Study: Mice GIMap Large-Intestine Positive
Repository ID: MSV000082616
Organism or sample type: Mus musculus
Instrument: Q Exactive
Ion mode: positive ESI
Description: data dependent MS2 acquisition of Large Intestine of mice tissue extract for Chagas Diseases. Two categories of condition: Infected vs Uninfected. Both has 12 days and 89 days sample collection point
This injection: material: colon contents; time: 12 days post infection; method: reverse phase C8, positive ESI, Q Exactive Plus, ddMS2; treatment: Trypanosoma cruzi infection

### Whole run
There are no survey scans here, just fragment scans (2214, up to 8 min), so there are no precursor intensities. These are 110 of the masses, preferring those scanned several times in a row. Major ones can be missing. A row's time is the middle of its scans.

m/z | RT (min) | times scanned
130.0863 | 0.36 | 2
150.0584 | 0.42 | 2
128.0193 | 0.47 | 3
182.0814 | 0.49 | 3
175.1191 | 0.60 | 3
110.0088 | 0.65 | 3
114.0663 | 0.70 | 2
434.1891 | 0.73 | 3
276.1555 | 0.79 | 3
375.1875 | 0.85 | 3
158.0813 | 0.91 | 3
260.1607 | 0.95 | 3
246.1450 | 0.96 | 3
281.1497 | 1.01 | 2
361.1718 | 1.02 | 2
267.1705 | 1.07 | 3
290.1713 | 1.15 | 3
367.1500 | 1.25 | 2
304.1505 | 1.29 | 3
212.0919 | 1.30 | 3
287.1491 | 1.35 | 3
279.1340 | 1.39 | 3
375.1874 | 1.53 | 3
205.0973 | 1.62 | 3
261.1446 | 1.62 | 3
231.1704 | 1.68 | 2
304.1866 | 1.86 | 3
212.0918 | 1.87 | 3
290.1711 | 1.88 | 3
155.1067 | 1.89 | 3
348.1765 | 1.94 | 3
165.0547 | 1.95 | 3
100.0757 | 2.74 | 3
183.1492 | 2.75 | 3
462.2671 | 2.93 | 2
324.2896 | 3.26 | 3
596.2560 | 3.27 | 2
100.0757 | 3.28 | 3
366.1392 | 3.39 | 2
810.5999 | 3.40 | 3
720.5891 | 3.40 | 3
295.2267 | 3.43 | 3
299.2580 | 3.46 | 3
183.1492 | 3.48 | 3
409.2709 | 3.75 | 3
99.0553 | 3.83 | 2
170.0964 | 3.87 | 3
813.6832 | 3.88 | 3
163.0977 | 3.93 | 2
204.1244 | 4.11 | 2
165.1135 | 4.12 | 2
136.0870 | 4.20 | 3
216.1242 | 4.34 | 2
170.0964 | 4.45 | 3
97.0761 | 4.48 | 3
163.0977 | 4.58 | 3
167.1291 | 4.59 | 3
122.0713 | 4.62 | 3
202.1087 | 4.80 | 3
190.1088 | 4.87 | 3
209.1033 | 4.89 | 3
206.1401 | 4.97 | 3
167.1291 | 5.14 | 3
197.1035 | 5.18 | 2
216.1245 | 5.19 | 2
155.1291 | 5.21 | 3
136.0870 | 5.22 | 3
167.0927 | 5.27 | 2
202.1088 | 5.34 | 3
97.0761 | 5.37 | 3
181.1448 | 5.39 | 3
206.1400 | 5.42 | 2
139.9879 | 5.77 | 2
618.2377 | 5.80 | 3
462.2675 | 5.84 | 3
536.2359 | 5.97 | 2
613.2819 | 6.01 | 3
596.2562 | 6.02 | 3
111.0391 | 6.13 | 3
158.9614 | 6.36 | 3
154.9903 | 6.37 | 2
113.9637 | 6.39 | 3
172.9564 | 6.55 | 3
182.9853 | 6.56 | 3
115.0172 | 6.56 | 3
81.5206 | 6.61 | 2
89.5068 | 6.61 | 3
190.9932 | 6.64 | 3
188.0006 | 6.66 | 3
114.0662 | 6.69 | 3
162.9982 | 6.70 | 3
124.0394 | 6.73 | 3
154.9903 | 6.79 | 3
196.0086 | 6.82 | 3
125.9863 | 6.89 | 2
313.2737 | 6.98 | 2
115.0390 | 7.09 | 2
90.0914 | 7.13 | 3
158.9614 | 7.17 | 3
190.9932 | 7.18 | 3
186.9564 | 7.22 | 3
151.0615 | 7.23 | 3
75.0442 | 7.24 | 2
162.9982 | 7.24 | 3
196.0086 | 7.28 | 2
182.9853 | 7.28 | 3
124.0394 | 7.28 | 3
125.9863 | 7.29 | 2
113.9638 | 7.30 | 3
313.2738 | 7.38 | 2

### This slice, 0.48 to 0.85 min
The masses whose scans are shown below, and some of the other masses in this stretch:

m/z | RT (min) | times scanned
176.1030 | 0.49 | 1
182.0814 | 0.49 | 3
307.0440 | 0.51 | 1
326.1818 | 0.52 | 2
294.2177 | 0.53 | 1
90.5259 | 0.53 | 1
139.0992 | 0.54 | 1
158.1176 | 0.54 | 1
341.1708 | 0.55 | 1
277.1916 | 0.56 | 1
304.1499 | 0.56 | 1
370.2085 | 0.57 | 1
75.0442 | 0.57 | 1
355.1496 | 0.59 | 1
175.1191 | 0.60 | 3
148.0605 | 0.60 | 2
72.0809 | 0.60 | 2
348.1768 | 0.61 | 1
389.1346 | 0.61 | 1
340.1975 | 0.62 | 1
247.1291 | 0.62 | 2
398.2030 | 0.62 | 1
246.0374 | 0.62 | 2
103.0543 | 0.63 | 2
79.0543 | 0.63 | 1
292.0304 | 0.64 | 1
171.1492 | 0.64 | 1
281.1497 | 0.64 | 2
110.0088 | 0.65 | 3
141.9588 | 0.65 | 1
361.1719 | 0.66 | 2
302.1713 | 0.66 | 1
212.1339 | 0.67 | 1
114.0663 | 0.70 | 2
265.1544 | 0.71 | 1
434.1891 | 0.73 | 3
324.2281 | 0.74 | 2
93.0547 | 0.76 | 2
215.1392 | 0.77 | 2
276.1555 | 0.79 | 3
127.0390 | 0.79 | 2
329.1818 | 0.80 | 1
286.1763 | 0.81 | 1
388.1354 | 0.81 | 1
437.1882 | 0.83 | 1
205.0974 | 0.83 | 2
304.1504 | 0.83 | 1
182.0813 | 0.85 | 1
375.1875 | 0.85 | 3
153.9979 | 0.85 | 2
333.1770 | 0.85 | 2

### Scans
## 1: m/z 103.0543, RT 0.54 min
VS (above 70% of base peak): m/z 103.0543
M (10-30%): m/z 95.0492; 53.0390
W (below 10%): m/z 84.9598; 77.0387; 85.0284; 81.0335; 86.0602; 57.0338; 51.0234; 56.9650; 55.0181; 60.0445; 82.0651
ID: Composition C8H7+; not identified further.

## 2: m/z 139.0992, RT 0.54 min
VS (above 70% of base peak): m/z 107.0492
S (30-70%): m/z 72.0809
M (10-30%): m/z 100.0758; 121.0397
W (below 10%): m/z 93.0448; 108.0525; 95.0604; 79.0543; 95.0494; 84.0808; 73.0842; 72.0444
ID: Small ions: 100.0758 C5H10NO+, 95.0604 C5H7N2+, 93.0448 C5H5N2+, 72.0809 C4H10N+.

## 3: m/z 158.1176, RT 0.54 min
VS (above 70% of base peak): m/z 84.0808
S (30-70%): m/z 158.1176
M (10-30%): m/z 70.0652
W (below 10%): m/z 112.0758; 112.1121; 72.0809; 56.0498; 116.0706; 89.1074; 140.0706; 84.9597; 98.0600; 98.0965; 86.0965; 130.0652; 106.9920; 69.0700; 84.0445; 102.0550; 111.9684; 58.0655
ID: Fragments: 84.0808 C5H10N+, 70.0652 C4H8N+. Ion C8H16NO2+, likely [M+H]+ of C8H15NO2; structure open. Estimated probability 0.77.

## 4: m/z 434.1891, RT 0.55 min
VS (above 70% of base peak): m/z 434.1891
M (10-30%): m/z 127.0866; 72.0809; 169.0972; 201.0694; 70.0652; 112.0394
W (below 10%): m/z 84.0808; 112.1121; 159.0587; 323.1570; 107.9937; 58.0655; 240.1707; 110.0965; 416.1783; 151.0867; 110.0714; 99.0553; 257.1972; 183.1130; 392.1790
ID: Mass differences fit H2O to 416.1783, C2H2O to 392.1790. Ion C17H32N5O4S2+, likely [M+H]+ of C17H31N5O4S2; structure open. Estimated probability 0.85. Class: Carboxylic acids and derivatives.

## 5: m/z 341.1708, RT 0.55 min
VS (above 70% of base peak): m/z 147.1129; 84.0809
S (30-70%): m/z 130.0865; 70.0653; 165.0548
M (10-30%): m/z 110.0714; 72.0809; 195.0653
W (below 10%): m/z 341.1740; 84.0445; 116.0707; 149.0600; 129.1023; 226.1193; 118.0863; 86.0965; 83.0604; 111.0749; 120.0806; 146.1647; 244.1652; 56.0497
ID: Tentative composition C16H25N2O6+. Estimated probability 0.60.

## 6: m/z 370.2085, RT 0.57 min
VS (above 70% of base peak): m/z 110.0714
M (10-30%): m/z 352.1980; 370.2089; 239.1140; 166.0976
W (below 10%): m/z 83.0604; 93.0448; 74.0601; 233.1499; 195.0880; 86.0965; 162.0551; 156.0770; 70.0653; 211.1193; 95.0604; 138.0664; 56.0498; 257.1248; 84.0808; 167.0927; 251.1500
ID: Mass differences fit H2O to 352.1980. [M+H]+ of C16H27N5O5; a weak lead is CC(C)CC(N)C(=O)NC(C(=O)NC(Cc1cnc[nH]1)C(=O)O)C(C)O or something close to it. Estimated probability 0.51.

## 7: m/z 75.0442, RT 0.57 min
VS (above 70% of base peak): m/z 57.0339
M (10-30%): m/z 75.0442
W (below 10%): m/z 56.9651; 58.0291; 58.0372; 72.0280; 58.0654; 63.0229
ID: Mass differences fit H2O to 57.0339. Ion C3H7O2+, likely [M+H]+ of C3H6O2; structure open. Estimated probability 0.98.
Candidates, with the chance of each:
propionate, CCC(=O)O as [M+H]+: 0.21
Reuterin, O=CCCO as [M+H]+: 0.13
Hydroxyacetone, CC(=O)CO as [M+H]+: 0.11
Glycerol, OCC(O)CO as [M+H-H2O]+: 0.05
not listed: 0.50

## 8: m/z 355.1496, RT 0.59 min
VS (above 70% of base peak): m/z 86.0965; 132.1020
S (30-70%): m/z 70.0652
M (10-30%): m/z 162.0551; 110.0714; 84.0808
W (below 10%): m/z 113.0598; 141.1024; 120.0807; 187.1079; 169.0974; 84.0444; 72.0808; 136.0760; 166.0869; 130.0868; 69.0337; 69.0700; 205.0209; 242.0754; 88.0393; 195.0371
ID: Small ions: 132.1020 C6H14NO2+, 110.0714 C5H8N3+, 86.0965 C5H12N+, 84.0808 C5H10N+, 70.0652 C4H8N+. Formula candidates: C16H23N2O7+, score 0.36.

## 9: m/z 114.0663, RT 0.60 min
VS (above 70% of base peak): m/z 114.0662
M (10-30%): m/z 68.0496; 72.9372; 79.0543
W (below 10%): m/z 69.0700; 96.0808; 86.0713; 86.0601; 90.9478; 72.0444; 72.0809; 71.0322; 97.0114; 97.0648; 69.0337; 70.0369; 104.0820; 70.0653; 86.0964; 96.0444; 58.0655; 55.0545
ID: Mass differences fit CO to 86.0713. Composition C4H8N3O+; not identified further.

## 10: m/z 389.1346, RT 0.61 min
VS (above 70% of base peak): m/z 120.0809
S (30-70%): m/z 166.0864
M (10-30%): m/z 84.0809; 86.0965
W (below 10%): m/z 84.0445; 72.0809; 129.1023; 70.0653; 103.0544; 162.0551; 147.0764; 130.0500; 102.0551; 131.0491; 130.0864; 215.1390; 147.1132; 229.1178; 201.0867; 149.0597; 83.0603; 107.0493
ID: Small ions: 166.0864 C9H12NO2+, 120.0809 C8H10N+, 86.0965 C5H12N+, 84.0809 C5H10N+, 84.0445 C4H6NO+. Formula candidates: C19H21N2O7+, score 0.74. If right, neutral C19H20N2O7, [M+H]+.

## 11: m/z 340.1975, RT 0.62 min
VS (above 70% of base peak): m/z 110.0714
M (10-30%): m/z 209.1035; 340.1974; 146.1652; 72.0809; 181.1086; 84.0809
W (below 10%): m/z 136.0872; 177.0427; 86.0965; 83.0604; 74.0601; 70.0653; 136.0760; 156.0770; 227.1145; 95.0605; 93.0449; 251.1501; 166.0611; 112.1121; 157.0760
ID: Ion C15H26N5O4+, likely [M+H]+ of C15H25N5O4; structure open. Estimated probability 0.93. Class: Polypeptides.
Candidates for C15H25N5O4 [M+H]+, with the chance of each:
CCC(C)C(NC(=O)C(Cc1cnc[nH]1)NC(=O)C(C)N)C(=O)O: 0.09
CC(C)CC(NC(=O)C(Cc1cnc[nH]1)NC(=O)C(C)N)C(=O)O: 0.04
not listed: 0.87

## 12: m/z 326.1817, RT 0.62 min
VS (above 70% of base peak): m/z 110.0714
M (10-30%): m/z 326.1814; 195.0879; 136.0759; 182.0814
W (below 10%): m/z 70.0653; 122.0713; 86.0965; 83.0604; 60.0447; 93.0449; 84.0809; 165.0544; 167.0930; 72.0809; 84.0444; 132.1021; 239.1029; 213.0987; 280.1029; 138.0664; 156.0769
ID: Fragment formulas: 195.0879 C8H11N4O2+, 182.0814 C9H12NO3+, 136.0759 C8H10NO+, 122.0713 C6H8N3+, 110.0714 C5H8N3+, 70.0653 C4H8N+. Ion C14H24N5O4+, likely [M+H]+ of C14H23N5O4; structure open. Estimated probability 0.98. Class: Polypeptides.
Candidates for C14H23N5O4 [M+H]+, with the chance of each:
CC(C)CC(NC(=O)CNC(=O)C(N)Cc1cnc[nH]1)C(=O)O: 0.06
CCC(C)C(NC(=O)CNC(=O)C(N)Cc1cnc[nH]1)C(=O)O: 0.05
not listed: 0.89

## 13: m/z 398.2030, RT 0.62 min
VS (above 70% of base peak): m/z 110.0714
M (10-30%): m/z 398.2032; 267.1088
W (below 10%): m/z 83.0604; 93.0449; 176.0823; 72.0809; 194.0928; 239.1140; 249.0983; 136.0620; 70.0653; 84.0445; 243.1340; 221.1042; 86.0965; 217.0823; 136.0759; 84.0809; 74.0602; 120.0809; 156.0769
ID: Assigned product ions: 267.1088 C11H15N4O4+, 176.0823 C9H10N3O+, 110.0714 C5H8N3+, 93.0449 C5H5N2+, 83.0604 C4H7N2+, 72.0809 C4H10N+. [M+H]+ of C17H27N5O6; a weak lead is CC(C)CC(NC(=O)C(CCC(=O)O)NC(=O)C(N)Cc1cnc[nH]1)C(=O)O or something close to it. Estimated probability 0.52. Class: Polypeptides.

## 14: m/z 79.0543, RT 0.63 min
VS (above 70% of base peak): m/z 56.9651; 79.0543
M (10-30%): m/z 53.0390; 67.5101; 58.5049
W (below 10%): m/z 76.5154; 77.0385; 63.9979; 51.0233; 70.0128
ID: Composition C6H7+; not identified further. This scan alone may not settle the call. Much of the strong signal is not assigned to this ion.

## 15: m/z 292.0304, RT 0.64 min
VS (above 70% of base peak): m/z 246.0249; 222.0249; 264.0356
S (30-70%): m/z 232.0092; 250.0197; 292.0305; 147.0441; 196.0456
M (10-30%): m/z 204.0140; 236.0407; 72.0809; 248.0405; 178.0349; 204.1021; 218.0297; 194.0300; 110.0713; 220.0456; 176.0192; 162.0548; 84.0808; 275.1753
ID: Mass differences fit CO to 264.0356, C2H2O to 250.0197, CH2O2 to 246.0249, C2H4O2 to 232.0092. Formula candidates: C9H10NO10+, score 0.86. If right, neutral C9H9NO10, [M+H]+. Assuming C9H10NO10+: peaks explained: 264.0356 C8H10NO9+, 246.0249 C8H8NO8+, 222.0249 C6H8NO8+.

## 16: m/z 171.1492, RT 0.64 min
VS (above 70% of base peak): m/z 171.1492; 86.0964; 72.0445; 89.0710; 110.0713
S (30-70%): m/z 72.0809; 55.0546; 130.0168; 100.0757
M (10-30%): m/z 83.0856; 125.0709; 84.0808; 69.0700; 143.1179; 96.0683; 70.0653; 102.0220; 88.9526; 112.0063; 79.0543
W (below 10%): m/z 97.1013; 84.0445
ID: Mass differences fit C2H4 to 143.1179. Tentative composition C9H19N2O+. Possibly formed in the source. Estimated probability 0.80.

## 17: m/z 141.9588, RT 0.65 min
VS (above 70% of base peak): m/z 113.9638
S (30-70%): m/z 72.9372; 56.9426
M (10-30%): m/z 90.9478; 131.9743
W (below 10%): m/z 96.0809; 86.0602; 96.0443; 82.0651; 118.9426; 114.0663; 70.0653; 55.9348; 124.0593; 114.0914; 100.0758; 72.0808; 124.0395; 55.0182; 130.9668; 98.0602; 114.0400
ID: Reads as inorganic or metal-containing ion. Estimated probability 0.80.

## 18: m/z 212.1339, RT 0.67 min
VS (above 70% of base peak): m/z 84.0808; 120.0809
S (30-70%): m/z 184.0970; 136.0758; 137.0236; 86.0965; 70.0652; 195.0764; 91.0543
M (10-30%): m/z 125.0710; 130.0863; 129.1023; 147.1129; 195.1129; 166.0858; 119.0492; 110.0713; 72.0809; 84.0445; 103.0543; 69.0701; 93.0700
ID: Unassigned.

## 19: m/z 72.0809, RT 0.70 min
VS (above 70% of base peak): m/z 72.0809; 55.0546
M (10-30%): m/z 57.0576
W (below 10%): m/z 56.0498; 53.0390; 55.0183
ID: Mass differences fit NH3 to 55.0546. Peaks explained: 56.0498 C3H6N+, 55.0546 C4H7+. Composition C4H10N+; not identified further. Possibly formed in the source. Estimated probability 1.00.

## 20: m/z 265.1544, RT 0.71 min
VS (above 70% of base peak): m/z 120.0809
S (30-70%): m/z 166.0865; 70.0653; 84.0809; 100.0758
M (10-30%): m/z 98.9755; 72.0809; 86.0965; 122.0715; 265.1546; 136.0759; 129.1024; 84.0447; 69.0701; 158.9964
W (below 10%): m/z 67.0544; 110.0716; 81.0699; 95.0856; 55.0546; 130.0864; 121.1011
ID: Ion C14H21N2O3+, likely [M+H]+ of C14H20N2O3; structure open. Estimated probability 0.81. Class: Carboxylic acids and derivatives.
Candidates for C14H20N2O3 [M+H]+, with the chance of each:
Valylphenylalanine, CC(C)C(N)C(=O)NC(Cc1ccccc1)C(=O)O: 0.37
2-(5-aminopentanoylamino)-3-phenylpropanoic acid, NCCCCC(=O)NC(Cc1ccccc1)C(=O)O: 0.10
not listed: 0.53

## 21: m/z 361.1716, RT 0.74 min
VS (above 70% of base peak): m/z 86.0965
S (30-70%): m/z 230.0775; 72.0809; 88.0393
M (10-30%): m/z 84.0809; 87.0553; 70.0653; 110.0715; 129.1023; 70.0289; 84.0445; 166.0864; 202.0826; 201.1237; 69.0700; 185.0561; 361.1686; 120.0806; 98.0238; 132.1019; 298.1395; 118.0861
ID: [M+H]+ of C14H24N4O7; a weak lead is Asn-Asp-Ile, CCC(C)C(NC(=O)C(CC(=O)O)NC(=O)C(N)CC(N)=O)C(=O)O or something close to it. Estimated probability 0.51.
Candidates for C14H24N4O7 [M+H]+, with the chance of each:
Asn-Asp-Ile, CCC(C)C(NC(=O)C(CC(=O)O)NC(=O)C(N)CC(N)=O)C(=O)O: 0.26
Asn-Asp-Leu, CC(C)CC(NC(=O)C(CC(=O)O)NC(=O)C(N)CC(N)=O)C(=O)O: 0.05
not listed: 0.69

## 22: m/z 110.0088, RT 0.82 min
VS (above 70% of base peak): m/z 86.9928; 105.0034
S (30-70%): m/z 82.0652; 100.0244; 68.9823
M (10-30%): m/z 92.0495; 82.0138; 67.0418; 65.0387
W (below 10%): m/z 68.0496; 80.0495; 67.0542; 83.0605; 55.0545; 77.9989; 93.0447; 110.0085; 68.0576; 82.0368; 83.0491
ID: Reads as magnesium adduct ion (MgC3H4NO2+). Estimated probability 0.83.

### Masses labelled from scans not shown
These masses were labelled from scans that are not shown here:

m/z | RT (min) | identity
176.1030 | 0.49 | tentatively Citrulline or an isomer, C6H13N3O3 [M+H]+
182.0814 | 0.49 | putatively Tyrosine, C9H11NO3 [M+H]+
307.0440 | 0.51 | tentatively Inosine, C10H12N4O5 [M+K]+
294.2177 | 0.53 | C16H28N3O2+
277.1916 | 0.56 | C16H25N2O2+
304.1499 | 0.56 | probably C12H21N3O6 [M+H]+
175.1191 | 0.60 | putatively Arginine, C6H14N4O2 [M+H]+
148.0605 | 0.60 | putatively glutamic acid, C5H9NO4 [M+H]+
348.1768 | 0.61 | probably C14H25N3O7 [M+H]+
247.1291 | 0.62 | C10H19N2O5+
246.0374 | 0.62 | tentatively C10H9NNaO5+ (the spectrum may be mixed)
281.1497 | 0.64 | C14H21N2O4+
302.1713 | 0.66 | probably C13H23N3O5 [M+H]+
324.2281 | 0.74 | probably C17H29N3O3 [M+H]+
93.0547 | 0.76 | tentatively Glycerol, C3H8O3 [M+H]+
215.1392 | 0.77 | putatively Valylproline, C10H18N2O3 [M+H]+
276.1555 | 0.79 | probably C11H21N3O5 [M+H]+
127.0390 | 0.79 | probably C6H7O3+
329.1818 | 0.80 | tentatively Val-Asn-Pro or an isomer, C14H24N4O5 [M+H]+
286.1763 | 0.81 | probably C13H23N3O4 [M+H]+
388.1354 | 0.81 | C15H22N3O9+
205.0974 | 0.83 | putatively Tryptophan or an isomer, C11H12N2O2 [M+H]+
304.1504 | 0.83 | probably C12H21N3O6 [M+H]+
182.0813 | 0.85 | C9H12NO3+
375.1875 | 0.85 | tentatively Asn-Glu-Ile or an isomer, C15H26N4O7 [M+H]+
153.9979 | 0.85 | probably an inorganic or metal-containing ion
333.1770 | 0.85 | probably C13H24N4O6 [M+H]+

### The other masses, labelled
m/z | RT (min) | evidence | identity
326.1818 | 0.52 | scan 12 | probably C14H23N5O4 [M+H]+
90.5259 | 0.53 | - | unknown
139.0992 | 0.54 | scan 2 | unknown
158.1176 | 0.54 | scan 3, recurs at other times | probably C8H15NO2 [M+H]+ (perhaps background, or a peak's tail)
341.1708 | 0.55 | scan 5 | tentatively C16H25N2O6+
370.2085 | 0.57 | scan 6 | tentatively CC(C)CC(N)C(=O)NC(C(=O)NC(Cc1cnc[nH]1)C(=O)O)C(C)O or an isomer, C16H27N5O5 [M+H]+
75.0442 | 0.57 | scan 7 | probably C3H6O2 [M+H]+
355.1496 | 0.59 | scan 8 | unknown
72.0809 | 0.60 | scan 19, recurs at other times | C4H10N+ (perhaps background, or a peak's tail)
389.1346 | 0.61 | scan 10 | unknown
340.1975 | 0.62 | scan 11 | probably C15H25N5O4 [M+H]+
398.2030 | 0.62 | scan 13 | tentatively CC(C)CC(NC(=O)C(CCC(=O)O)NC(=O)C(N)Cc1cnc[nH]1)C(=O)O or an isomer, C17H27N5O6 [M+H]+
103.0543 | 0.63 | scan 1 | probably C8H7+
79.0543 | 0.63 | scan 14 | probably C6H7+ (the spectrum may be mixed)
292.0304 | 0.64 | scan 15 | unknown
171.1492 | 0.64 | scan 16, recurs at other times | tentatively C9H19N2O+ (perhaps background, or a peak's tail)
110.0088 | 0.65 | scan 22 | probably a magnesium adduct ion
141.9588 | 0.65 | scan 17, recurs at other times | probably an inorganic or metal-containing ion (perhaps background, or a peak's tail)
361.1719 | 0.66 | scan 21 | tentatively Asn-Asp-Ile or an isomer, C14H24N4O7 [M+H]+
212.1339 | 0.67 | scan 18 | unknown
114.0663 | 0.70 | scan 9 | probably C4H8N3O+
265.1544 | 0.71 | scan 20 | probably C14H20N2O3 [M+H]+
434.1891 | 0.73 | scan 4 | probably C17H31N5O4S2 [M+H]+
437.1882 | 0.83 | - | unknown